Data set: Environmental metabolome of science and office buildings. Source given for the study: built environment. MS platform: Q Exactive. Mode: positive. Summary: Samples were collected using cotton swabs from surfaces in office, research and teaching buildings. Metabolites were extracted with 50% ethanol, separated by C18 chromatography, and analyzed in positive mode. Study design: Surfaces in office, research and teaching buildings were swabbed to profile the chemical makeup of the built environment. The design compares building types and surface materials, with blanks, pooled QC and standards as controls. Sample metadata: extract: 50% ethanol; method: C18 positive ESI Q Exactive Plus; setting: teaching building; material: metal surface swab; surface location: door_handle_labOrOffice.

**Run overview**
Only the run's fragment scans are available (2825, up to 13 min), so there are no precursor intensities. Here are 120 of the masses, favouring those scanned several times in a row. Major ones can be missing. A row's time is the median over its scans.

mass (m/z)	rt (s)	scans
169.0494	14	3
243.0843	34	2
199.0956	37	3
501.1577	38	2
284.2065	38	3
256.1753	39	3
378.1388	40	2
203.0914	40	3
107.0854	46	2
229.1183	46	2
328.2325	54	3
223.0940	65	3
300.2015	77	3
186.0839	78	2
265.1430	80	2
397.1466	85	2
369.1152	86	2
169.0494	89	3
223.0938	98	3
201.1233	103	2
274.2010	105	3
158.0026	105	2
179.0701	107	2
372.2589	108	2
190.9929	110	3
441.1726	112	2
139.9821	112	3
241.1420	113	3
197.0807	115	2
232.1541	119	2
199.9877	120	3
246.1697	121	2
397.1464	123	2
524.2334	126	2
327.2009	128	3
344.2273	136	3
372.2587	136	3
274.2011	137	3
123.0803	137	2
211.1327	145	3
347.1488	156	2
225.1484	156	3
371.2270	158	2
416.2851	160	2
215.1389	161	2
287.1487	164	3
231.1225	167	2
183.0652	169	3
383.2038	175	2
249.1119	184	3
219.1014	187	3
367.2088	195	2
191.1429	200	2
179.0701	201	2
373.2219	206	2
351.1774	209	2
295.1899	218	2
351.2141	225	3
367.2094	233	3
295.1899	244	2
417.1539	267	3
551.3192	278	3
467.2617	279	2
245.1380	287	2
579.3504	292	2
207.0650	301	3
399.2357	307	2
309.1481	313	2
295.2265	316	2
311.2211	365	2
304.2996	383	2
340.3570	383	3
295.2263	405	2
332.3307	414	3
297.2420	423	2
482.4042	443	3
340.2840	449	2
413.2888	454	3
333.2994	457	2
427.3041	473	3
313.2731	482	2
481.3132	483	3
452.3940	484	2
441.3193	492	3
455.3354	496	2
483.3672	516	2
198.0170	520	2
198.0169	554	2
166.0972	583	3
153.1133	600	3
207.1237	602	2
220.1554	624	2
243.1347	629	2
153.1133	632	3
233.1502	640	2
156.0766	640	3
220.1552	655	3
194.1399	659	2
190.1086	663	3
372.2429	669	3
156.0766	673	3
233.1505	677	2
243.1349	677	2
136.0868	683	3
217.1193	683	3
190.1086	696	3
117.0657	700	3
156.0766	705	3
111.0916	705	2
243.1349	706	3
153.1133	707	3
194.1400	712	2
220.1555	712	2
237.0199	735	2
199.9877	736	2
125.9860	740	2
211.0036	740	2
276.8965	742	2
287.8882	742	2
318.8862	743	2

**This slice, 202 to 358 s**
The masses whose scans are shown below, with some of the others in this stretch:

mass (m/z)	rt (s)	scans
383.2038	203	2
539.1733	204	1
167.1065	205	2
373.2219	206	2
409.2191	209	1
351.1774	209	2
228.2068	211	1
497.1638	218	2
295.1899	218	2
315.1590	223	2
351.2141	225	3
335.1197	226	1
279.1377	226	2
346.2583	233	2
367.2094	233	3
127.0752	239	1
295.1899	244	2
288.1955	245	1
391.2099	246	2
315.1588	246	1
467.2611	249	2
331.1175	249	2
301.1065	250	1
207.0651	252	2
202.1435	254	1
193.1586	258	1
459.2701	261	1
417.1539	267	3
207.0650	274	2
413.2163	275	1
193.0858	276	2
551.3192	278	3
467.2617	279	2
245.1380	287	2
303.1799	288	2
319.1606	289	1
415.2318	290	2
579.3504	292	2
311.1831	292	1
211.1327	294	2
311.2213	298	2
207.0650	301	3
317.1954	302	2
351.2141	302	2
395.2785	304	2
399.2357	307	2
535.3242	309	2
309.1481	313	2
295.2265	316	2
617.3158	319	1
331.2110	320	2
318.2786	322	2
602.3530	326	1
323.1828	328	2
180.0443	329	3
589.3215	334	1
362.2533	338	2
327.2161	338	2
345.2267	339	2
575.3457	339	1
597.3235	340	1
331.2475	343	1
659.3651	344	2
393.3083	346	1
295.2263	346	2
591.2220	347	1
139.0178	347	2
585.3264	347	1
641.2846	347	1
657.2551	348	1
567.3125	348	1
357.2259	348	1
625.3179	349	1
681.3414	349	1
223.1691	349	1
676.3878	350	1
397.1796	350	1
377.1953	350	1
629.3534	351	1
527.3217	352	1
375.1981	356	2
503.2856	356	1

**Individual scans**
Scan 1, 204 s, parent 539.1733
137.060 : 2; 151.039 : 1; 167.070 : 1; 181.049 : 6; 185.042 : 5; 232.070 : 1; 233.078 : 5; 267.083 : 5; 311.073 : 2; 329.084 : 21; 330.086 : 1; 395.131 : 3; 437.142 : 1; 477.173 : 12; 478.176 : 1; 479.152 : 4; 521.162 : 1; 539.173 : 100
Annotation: Ion C23H32NaO13+, likely [M+Na]+ of C23H32O13; structure open.
Peaks: 539.173 C23H32NaO13+ precursor; 521.162 C23H30NaO12+ loss of H2O; 479.152 C21H28NaO11+ loss of C2H4O2; 477.173 C22H30NaO10+ loss of CH2O3; 395.131 C17H24NaO9+; 329.084 C12H18NaO9+; 311.073 C12H16NaO8+; 267.083 C11H16NaO6+; 233.078 C11H14NaO4+; 185.042 C6H10NaO5+; 181.049 C9H9O4+; 167.070 C9H11O3+; 151.039 C8H7O3+; 137.060 C8H9O2+
Ranked candidates for C23H32O13 [M+Na]+: COc1cc(C=CCO)cc(OC)c1OC1OC(COC(=O)CC(C)(O)CC(=O)O)C(O)C(O)C1O: 44%; COC(=O)CCc1ccc(OC)cc1OC1OC(COC(=O)CC(C)(O)CC(=O)O)C(O)C(O)C1O: 5%; other: 51%

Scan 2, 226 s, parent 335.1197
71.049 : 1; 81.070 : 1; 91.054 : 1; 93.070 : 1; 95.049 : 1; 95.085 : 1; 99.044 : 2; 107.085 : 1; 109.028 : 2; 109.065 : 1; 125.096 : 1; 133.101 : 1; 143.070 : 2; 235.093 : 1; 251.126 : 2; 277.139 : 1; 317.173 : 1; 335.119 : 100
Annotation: By mass alone: 143.070 C7H11O3+, 133.101 C10H13+, 125.096 C8H13O+, 109.065 C7H9O+, 109.028 C6H5O2+, 107.085 C8H11+, 99.044 C5H7O2+, 95.085 C7H11+, 95.049 C6H7O+, 93.070 C7H9+, 91.054 C7H7+, 81.070 C6H9+, 71.049 C4H7O+. Often a marker: 91.054 (benzyl or tropylium); isomers are possible. Tentative formulas, best first: C11H19N4O8+, score 0.49.

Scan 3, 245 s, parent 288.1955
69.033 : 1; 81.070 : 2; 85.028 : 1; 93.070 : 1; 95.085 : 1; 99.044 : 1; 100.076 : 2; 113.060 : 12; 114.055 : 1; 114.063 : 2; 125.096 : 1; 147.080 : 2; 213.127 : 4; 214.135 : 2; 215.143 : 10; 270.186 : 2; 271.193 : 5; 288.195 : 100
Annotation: The ion is C18H26NO2+.
Peaks: 288.195 C18H26NO2+ precursor; 271.193 C18H25NO+•; 215.143 C15H19O+ loss of C3H7NO; 214.135 C15H18O+•; 213.127 C15H17O+ loss of C3H9NO; 147.080 C10H11O+; 125.096 C8H13O+; 114.055 C5H8NO2+; 113.060 C6H9O2+; 100.076 C5H10NO+; 99.044 C5H7O2+; 95.085 C7H11+; 93.070 C7H9+; 85.028 C4H5O2+; 81.070 C6H9+; 69.033 C4H5O+

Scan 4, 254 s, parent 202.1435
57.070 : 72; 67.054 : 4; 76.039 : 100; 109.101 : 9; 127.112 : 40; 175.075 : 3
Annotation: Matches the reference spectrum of Capryloylglycine. Formula C10H19NO3, ion [M+H]+, structure CCCCCCCC(O)=NCC(=O)O.
Peaks: 127.112 C8H15O+ loss of C2H5NO2; 109.101 C8H13+ loss of C2H7NO3; 76.039 C2H6NO2+; 67.054 C5H7+; 57.070 C4H9+ (piece *CCCC)

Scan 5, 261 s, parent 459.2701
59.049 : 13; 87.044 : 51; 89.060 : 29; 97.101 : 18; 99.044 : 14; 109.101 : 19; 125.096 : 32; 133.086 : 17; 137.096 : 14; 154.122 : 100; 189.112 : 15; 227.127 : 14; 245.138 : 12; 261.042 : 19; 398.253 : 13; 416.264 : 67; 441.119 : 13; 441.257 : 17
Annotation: Ion C22H39N2O8+, likely [M+H]+ of C22H38N2O8; structure open.
Peaks: 416.264 C21H38NO7+ loss of HNCO; 398.253 C21H36NO6+ loss of CH3NO2; 245.138 C12H21O5+; 227.127 C12H19O4+; 189.112 C9H17O4+; 154.122 C9H16NO+; 137.096 C9H13O+; 133.086 C6H13O3+; 125.096 C8H13O+; 109.101 C8H13+; 99.044 C5H7O2+; 97.101 C7H13+; 89.060 C4H9O2+; 87.044 C4H7O2+; 59.049 C3H7O+

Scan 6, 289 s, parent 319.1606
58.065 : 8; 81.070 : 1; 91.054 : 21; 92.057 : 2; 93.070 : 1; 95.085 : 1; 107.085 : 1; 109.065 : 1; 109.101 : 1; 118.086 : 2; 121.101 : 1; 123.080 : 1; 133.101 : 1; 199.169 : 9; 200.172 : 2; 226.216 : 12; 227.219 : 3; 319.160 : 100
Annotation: Tentative composition C12H23N4O6+. The call may need more than this one scan.
Peaks: 319.160 C12H23N4O6+ precursor; 118.086 C5H12NO2+; 109.101 C8H13+; 95.085 C7H11+; 91.054 C7H7+; 81.070 C6H9+; 58.065 C3H8N+
Ranked candidates for C12H22N4O6 [M+H]+: Gln-Thr-Ala, CC(NC(=O)C(NC(=O)C(N)CCC(N)=O)C(C)O)C(=O)O: 24%; other: 76%

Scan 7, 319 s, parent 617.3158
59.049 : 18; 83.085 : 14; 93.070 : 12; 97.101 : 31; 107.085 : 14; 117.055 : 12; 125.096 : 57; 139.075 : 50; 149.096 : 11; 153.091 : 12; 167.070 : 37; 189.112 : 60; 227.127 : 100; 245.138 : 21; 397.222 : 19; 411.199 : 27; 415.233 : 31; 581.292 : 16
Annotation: The ion is C30H49O13+.
Peaks: 415.233 C21H35O8+; 397.222 C21H33O7+; 245.138 C12H21O5+; 227.127 C12H19O4+; 189.112 C9H17O4+; 167.070 C9H11O3+; 153.091 C9H13O2+; 149.096 C10H13O+; 139.075 C8H11O2+; 125.096 C8H13O+; 117.055 C5H9O3+; 107.085 C8H11+; 97.101 C7H13+; 93.070 C7H9+; 83.085 C6H11+; 59.049 C3H7O+

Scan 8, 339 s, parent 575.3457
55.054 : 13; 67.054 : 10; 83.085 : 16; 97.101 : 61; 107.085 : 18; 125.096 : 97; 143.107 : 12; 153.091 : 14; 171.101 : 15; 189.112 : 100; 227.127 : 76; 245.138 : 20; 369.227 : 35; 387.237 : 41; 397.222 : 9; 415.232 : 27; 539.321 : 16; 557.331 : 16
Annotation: Tentative composition C26H55O11S+. The call may need more than this one scan.
Peaks: 245.138 C12H21O5+; 227.127 C12H19O4+; 189.112 C9H17O4+; 171.101 C9H15O3+; 153.091 C9H13O2+; 143.107 C8H15O2+; 125.096 C8H13O+; 107.085 C8H11+; 97.101 C7H13+; 83.085 C6H11+; 67.054 C5H7+; 55.054 C4H7+
Ranked candidates for C26H54O11S [M+H]+: CCCCCCCCCCCCOCCOCCOCCOCCOCCOCCOCCOS(=O)(=O)O: 32%; other: 68%

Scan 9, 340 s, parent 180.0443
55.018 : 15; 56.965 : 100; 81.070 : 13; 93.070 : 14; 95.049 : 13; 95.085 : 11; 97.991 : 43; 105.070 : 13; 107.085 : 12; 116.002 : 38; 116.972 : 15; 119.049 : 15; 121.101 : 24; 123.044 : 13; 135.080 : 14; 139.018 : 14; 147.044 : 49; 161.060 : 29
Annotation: By mass alone: 105.070 C8H9+, 55.018 C3H3O+.

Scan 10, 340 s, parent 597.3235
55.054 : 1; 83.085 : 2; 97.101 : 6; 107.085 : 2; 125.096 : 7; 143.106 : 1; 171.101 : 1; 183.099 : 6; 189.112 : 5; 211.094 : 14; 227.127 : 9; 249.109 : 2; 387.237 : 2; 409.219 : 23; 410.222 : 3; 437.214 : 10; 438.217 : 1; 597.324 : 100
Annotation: Tentative composition C29H50NaO11+.
Peaks: 597.324 C29H50NaO11+ precursor; 437.214 C21H34NaO8+; 409.219 C20H34NaO7+; 387.237 C20H35O7+; 249.109 C12H18NaO4+; 227.127 C12H19O4+; 211.094 C9H16NaO4+; 189.112 C9H17O4+; 183.099 C8H16NaO3+; 125.096 C8H13O+; 107.085 C8H11+; 97.101 C7H13+; 83.085 C6H11+; 55.054 C4H7+

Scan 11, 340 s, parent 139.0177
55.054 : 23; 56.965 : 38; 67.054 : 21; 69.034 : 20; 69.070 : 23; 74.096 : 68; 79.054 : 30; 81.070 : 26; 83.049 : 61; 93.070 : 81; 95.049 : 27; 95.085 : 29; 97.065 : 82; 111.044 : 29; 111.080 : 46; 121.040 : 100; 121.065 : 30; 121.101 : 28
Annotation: By mass alone: 55.054 C4H7+.

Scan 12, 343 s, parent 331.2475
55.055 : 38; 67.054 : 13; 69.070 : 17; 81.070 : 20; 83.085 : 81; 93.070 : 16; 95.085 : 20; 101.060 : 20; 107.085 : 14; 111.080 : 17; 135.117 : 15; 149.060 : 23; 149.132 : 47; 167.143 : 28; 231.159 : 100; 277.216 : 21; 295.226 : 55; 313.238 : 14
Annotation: [M+H]+ of C18H34O5; a weak lead is 12-(6-hydroxyhexoxy)-12-oxododecanoic acid, O=C(O)CCCCCCCCCCC(=O)OCCCCCCO or something close to it.
Peaks: 295.226 C18H31O3+ loss of 2 H2O; 277.216 C18H29O2+ loss of 3 H2O; 231.159 C12H23O4+; 167.143 C11H19O+; 149.132 C11H17+; 149.060 C9H9O2+; 135.117 C10H15+; 111.080 C7H11O+; 107.085 C8H11+; 101.060 C5H9O2+; 95.085 C7H11+; 93.070 C7H9+; 83.085 C6H11+; 81.070 C6H9+; 69.070 C5H9+; 67.054 C5H7+; 55.055 C4H7+

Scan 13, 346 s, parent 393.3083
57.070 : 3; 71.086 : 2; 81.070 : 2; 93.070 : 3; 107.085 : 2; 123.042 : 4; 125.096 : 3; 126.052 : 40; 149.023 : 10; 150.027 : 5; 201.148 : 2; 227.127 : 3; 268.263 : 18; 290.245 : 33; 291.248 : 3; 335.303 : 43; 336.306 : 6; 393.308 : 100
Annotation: [M+Na]+ of C21H42N2O3; probably Myristamidopropyl betaine, CCCCCCCCCCCCCC(=O)NCCC[N+](C)(C)CC(=O)[O-] or a near isomer.
Peaks: 393.308 C21H42N2NaO3+ precursor; 335.303 C19H40N2NaO+ loss of C2H2O2; 290.245 C17H33NNaO+; 268.263 C17H34NO+; 201.148 C11H21O3+; 126.052 C4H9NNaO2+; 125.096 C8H13O+; 123.042 C5H8NaO2+; 107.085 C8H11+; 93.070 C7H9+; 81.070 C6H9+; 71.086 C5H11+; 57.070 C4H9+

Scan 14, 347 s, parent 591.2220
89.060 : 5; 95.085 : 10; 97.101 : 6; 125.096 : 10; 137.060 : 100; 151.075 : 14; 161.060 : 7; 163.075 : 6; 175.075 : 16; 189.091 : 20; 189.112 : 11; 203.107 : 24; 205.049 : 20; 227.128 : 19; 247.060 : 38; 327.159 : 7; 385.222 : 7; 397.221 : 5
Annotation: Tentative formulas, best first: C33H35O10+, score 0.77. Top candidate: [M+H]+ of C33H34O10. Under C33H35O10+: fragments: 327.159 C20H23O4+, 247.060 C13H11O5+, 227.128 C12H19O4+, 205.049 C11H9O4+, 203.107 C13H15O2+, 189.112 C9H17O4+, 189.091 C12H13O2+, 175.075 C11H11O2+, 163.075 C10H11O2+, 161.060 C10H9O2+, 151.075 C9H11O2+, 137.060 C8H9O2+, 125.096 C8H13O+, 97.101 C7H13+, 95.085 C7H11+, 89.060 C4H9O2+.

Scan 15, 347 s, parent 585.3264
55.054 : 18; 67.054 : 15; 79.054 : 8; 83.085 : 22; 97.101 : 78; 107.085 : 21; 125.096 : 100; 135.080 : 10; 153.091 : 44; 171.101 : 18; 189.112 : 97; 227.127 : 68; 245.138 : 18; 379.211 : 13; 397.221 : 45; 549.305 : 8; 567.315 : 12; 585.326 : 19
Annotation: Tentative composition C30H49O11+.
Peaks: 585.326 C30H49O11+ precursor; 567.315 C30H47O10+ loss of H2O; 549.305 C30H45O9+ loss of 2 H2O; 397.221 C21H33O7+; 379.211 C21H31O6+; 245.138 C12H21O5+; 227.127 C12H19O4+; 189.112 C9H17O4+; 171.101 C9H15O3+; 153.091 C9H13O2+; 135.080 C9H11O+; 125.096 C8H13O+; 107.085 C8H11+; 97.101 C7H13+; 83.085 C6H11+; 79.054 C6H7+; 67.054 C5H7+; 55.054 C4H7+

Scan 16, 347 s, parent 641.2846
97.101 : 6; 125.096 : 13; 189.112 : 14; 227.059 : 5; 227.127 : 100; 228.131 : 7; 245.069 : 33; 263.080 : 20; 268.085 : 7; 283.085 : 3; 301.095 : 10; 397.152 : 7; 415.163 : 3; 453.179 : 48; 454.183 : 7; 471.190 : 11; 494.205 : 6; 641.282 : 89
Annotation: By mass alone: 125.096 C8H13O+, 97.101 C7H13+.

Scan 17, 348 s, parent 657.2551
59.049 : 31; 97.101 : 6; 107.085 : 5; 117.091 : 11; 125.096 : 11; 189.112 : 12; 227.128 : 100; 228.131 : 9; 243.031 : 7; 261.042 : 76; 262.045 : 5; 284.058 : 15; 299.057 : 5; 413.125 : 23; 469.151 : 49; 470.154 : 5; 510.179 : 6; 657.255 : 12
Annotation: By mass alone: 125.096 C8H13O+, 117.091 C6H13O2+, 107.085 C8H11+, 97.101 C7H13+, 59.049 C3H7O+. Tentative formulas, best first: C35H37N4O9+, score 0.09.

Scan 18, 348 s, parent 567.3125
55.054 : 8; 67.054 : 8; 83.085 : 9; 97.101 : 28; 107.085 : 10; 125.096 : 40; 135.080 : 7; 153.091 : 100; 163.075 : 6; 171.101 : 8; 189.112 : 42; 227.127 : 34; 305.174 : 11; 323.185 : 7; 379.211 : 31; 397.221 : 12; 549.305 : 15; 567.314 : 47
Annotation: Tentative composition C28H48NaO10+. Another ion of the same compound would help confirm this.
Peaks: 567.314 C28H48NaO10+ precursor; 397.221 C21H33O7+; 379.211 C21H31O6+; 323.185 C18H27O5+; 305.174 C18H25O4+; 227.127 C12H19O4+; 189.112 C9H17O4+; 171.101 C9H15O3+; 163.075 C10H11O2+; 153.091 C9H13O2+; 135.080 C9H11O+; 125.096 C8H13O+; 107.085 C8H11+; 97.101 C7H13+; 83.085 C6H11+; 67.054 C5H7+; 55.054 C4H7+

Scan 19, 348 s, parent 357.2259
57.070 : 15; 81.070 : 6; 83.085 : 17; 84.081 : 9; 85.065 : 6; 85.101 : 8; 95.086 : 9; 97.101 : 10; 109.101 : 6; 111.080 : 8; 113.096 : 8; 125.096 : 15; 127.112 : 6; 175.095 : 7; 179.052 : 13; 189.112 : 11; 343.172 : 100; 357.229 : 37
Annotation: By mass alone: 127.112 C8H15O+, 125.096 C8H13O+, 113.096 C7H13O+, 111.080 C7H11O+, 109.101 C8H13+, 97.101 C7H13+, 95.086 C7H11+, 85.101 C6H13+, 85.065 C5H9O+, 84.081 C5H10N+, 83.085 C6H11+, 81.070 C6H9+, 57.070 C4H9+.

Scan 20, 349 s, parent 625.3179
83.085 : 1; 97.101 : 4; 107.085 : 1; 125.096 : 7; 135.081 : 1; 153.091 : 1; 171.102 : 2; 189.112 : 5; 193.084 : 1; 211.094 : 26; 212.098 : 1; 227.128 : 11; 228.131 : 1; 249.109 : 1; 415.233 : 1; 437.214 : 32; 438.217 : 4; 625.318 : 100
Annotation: Tentative composition C30H50NaO12+.
Peaks: 625.318 C30H50NaO12+ precursor; 437.214 C21H34NaO8+; 415.233 C21H35O8+; 249.109 C12H18NaO4+; 227.128 C12H19O4+; 211.094 C9H16NaO4+; 189.112 C9H17O4+; 171.102 C9H15O3+; 125.096 C8H13O+; 97.101 C7H13+

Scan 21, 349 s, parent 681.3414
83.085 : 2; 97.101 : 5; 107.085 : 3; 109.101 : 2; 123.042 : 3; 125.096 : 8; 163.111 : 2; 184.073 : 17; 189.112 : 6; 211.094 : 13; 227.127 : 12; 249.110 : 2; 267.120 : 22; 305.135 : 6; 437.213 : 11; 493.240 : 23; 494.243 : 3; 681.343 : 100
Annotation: By mass alone: 125.096 C8H13O+, 109.101 C8H13+, 107.085 C8H11+, 97.101 C7H13+, 83.085 C6H11+.

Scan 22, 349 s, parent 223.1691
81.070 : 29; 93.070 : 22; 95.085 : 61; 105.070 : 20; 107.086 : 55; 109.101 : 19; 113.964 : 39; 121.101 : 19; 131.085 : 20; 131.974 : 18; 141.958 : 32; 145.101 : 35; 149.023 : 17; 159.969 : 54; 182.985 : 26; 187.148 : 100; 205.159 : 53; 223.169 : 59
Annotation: The ion is C14H23O2+.
Peaks: 223.169 C14H23O2+ precursor; 205.159 C14H21O+ loss of H2O; 187.148 C14H19+ loss of 2 H2O; 145.101 C11H13+; 121.101 C9H13+; 109.101 C8H13+; 107.086 C8H11+; 105.070 C8H9+; 95.085 C7H11+; 93.070 C7H9+; 81.070 C6H9+

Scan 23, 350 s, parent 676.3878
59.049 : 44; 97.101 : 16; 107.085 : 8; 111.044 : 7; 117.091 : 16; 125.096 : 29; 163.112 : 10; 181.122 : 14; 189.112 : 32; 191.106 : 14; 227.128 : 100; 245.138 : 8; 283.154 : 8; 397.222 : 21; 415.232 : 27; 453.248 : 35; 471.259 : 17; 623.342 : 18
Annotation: By mass alone: 163.112 C11H15O+, 125.096 C8H13O+, 117.091 C6H13O2+, 111.044 C6H7O2+, 107.085 C8H11+, 97.101 C7H13+, 59.049 C3H7O+. Tentative formulas, best first: C33H58NO13+, score 0.26.

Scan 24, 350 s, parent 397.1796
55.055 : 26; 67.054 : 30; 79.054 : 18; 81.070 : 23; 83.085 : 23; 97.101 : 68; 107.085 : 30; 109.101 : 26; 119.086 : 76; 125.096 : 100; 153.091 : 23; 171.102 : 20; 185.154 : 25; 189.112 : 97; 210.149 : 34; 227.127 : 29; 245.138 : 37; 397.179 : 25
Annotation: Tentative composition C22H30NaO3S+. Another ion of the same compound would help confirm this.
Peaks: 397.179 C22H30NaO3S+ precursor; 185.154 C11H21O2+; 171.102 C9H15O3+; 153.091 C9H13O2+; 125.096 C8H13O+; 119.086 C9H11+; 109.101 C8H13+; 107.085 C8H11+; 97.101 C7H13+; 83.085 C6H11+; 81.070 C6H9+; 79.054 C6H7+; 67.054 C5H7+; 55.055 C4H7+

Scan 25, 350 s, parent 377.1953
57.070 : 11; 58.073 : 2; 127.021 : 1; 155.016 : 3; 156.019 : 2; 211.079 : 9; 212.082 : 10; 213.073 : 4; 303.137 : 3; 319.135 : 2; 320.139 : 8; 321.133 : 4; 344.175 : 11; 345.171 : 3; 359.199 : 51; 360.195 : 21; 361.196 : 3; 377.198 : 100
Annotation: Tentative composition C22H31O3S+. What was isolated is the M+2 isotope of that ion.

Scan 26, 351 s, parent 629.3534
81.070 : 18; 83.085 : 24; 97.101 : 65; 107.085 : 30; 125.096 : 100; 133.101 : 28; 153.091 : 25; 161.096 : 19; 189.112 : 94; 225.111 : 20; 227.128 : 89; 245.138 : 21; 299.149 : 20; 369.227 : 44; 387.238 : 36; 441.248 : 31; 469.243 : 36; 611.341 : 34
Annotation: By mass alone: 153.091 C9H13O2+, 133.101 C10H13+, 125.096 C8H13O+, 107.085 C8H11+, 97.101 C7H13+, 83.085 C6H11+, 81.070 C6H9+. Tentative formulas, best first: C33H49N4O8+, score 0.20.

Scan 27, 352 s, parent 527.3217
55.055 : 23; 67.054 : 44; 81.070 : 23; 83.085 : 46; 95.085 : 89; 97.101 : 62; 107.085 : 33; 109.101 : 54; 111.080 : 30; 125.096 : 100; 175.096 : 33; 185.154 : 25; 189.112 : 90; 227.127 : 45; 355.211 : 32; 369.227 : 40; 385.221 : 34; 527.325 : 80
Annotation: Tentative formulas, best first: C28H47O9+, score 0.78; C29H43N4O5+, score 0.11; C29H51O4S2+, score 0.08. Under C28H47O9+: assigned ions: 385.221 C20H33O7+, 369.227 C20H33O6+, 355.211 C19H31O6+, 227.127 C12H19O4+, 189.112 C9H17O4+, 185.154 C11H21O2+, 175.096 C8H15O4+, 125.096 C8H13O+, 111.080 C7H11O+, 109.101 C8H13+, 107.085 C8H11+, 97.101 C7H13+, 95.085 C7H11+, 83.085 C6H11+, 81.070 C6H9+, 67.054 C5H7+, 55.055 C4H7+.

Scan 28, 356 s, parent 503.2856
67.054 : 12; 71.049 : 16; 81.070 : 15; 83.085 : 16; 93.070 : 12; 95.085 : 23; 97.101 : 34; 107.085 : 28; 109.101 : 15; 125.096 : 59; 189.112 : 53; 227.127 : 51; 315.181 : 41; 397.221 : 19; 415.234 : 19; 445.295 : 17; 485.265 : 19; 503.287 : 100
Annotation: Ion C25H43O10+, likely [M+H]+ of C25H42O10; structure open.
Peaks: 503.287 C25H43O10+ precursor; 415.234 C21H35O8+ loss of C4H8O2; 397.221 C21H33O7+; 227.127 C12H19O4+; 189.112 C9H17O4+; 125.096 C8H13O+; 109.101 C8H13+; 107.085 C8H11+; 97.101 C7H13+; 95.085 C7H11+; 93.070 C7H9+; 83.085 C6H11+; 81.070 C6H9+; 71.049 C4H7O+; 67.054 C5H7+

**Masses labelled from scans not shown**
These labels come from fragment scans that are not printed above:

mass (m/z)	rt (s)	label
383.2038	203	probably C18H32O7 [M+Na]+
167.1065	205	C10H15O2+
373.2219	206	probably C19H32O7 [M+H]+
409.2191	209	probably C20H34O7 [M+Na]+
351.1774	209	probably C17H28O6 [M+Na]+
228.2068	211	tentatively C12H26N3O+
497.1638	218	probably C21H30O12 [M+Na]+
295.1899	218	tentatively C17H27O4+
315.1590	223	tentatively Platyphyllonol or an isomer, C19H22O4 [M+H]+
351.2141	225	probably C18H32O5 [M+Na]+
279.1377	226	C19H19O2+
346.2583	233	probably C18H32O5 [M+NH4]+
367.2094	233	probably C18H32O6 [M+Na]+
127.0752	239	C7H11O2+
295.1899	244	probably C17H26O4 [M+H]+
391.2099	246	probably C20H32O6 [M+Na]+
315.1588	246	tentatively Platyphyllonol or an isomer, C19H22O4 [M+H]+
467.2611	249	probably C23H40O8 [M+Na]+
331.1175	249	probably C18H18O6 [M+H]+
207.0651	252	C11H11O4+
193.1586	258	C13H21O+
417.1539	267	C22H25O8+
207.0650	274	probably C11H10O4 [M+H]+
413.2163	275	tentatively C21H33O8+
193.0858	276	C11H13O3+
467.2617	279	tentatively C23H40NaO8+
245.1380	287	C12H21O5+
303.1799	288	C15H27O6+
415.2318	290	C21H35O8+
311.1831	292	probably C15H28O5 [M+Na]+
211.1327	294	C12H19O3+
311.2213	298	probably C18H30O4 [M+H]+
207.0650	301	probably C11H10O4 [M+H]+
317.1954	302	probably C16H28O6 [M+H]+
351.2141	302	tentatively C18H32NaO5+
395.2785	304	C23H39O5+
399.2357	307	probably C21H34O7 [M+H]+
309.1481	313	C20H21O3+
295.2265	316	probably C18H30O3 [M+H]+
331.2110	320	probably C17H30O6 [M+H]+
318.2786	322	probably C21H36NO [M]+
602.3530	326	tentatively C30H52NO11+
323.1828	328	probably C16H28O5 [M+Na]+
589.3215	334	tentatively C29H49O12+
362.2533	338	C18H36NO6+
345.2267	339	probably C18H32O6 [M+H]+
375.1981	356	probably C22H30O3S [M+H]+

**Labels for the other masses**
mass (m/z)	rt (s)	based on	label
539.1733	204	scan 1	probably C23H32O13 [M+Na]+
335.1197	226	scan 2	not assigned
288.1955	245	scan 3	C18H26NO2+
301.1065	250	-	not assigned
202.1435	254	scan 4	putatively Capryloylglycine, C10H19NO3 [M+H]+
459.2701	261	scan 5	probably C22H38N2O8 [M+H]+
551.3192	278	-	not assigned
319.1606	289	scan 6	tentatively C12H23N4O6+
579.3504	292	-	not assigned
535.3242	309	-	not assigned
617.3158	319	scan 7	C30H49O13+
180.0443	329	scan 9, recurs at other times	not assigned (perhaps background, or a peak's tail)
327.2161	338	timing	probably [M+H-H2O]+ of the molecule that gives 345.2267 (C18H32O6)
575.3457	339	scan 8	tentatively C26H55O11S+
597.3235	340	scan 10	tentatively C29H50NaO11+
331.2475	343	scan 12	tentatively 12-(6-hydroxyhexoxy)-12-oxododecanoic acid or an isomer, C18H34O5 [M+H]+
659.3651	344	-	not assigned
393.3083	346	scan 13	likely Myristamidopropyl betaine or an isomer, C21H42N2O3 [M+Na]+, usually a lab contaminant
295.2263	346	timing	probably [M+H-2H2O]+ of the molecule that gives 331.2475 (tentatively 12-(6-hydroxyhexoxy)-12-oxododecanoic acid or an isomer)
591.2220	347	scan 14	not assigned
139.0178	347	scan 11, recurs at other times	not assigned (perhaps background, or a peak's tail)
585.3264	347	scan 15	tentatively C30H49O11+
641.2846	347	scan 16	not assigned
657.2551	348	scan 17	not assigned
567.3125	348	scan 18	tentatively C28H48NaO10+
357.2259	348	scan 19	not assigned
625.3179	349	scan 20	tentatively C30H50NaO12+
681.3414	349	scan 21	not assigned
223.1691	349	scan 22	C14H23O2+
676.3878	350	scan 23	not assigned
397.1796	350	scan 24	tentatively C22H30NaO3S+
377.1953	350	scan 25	perhaps an isotope peak of C22H31O3S+
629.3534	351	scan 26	not assigned
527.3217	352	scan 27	not assigned
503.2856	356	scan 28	probably C25H42O10 [M+H]+

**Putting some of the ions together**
- At 339 s, 2 masses probably come from one molecule, C18H32O6: 345.2267 [M+H]+ and 327.2161 [M+H-H2O]+.
- At 343 s, 2 masses probably come from one molecule, tentatively 12-(6-hydroxyhexoxy)-12-oxododecanoic acid or an isomer (C18H34O5): 331.2475 [M+H]+ and 295.2263 [M+H-2H2O]+.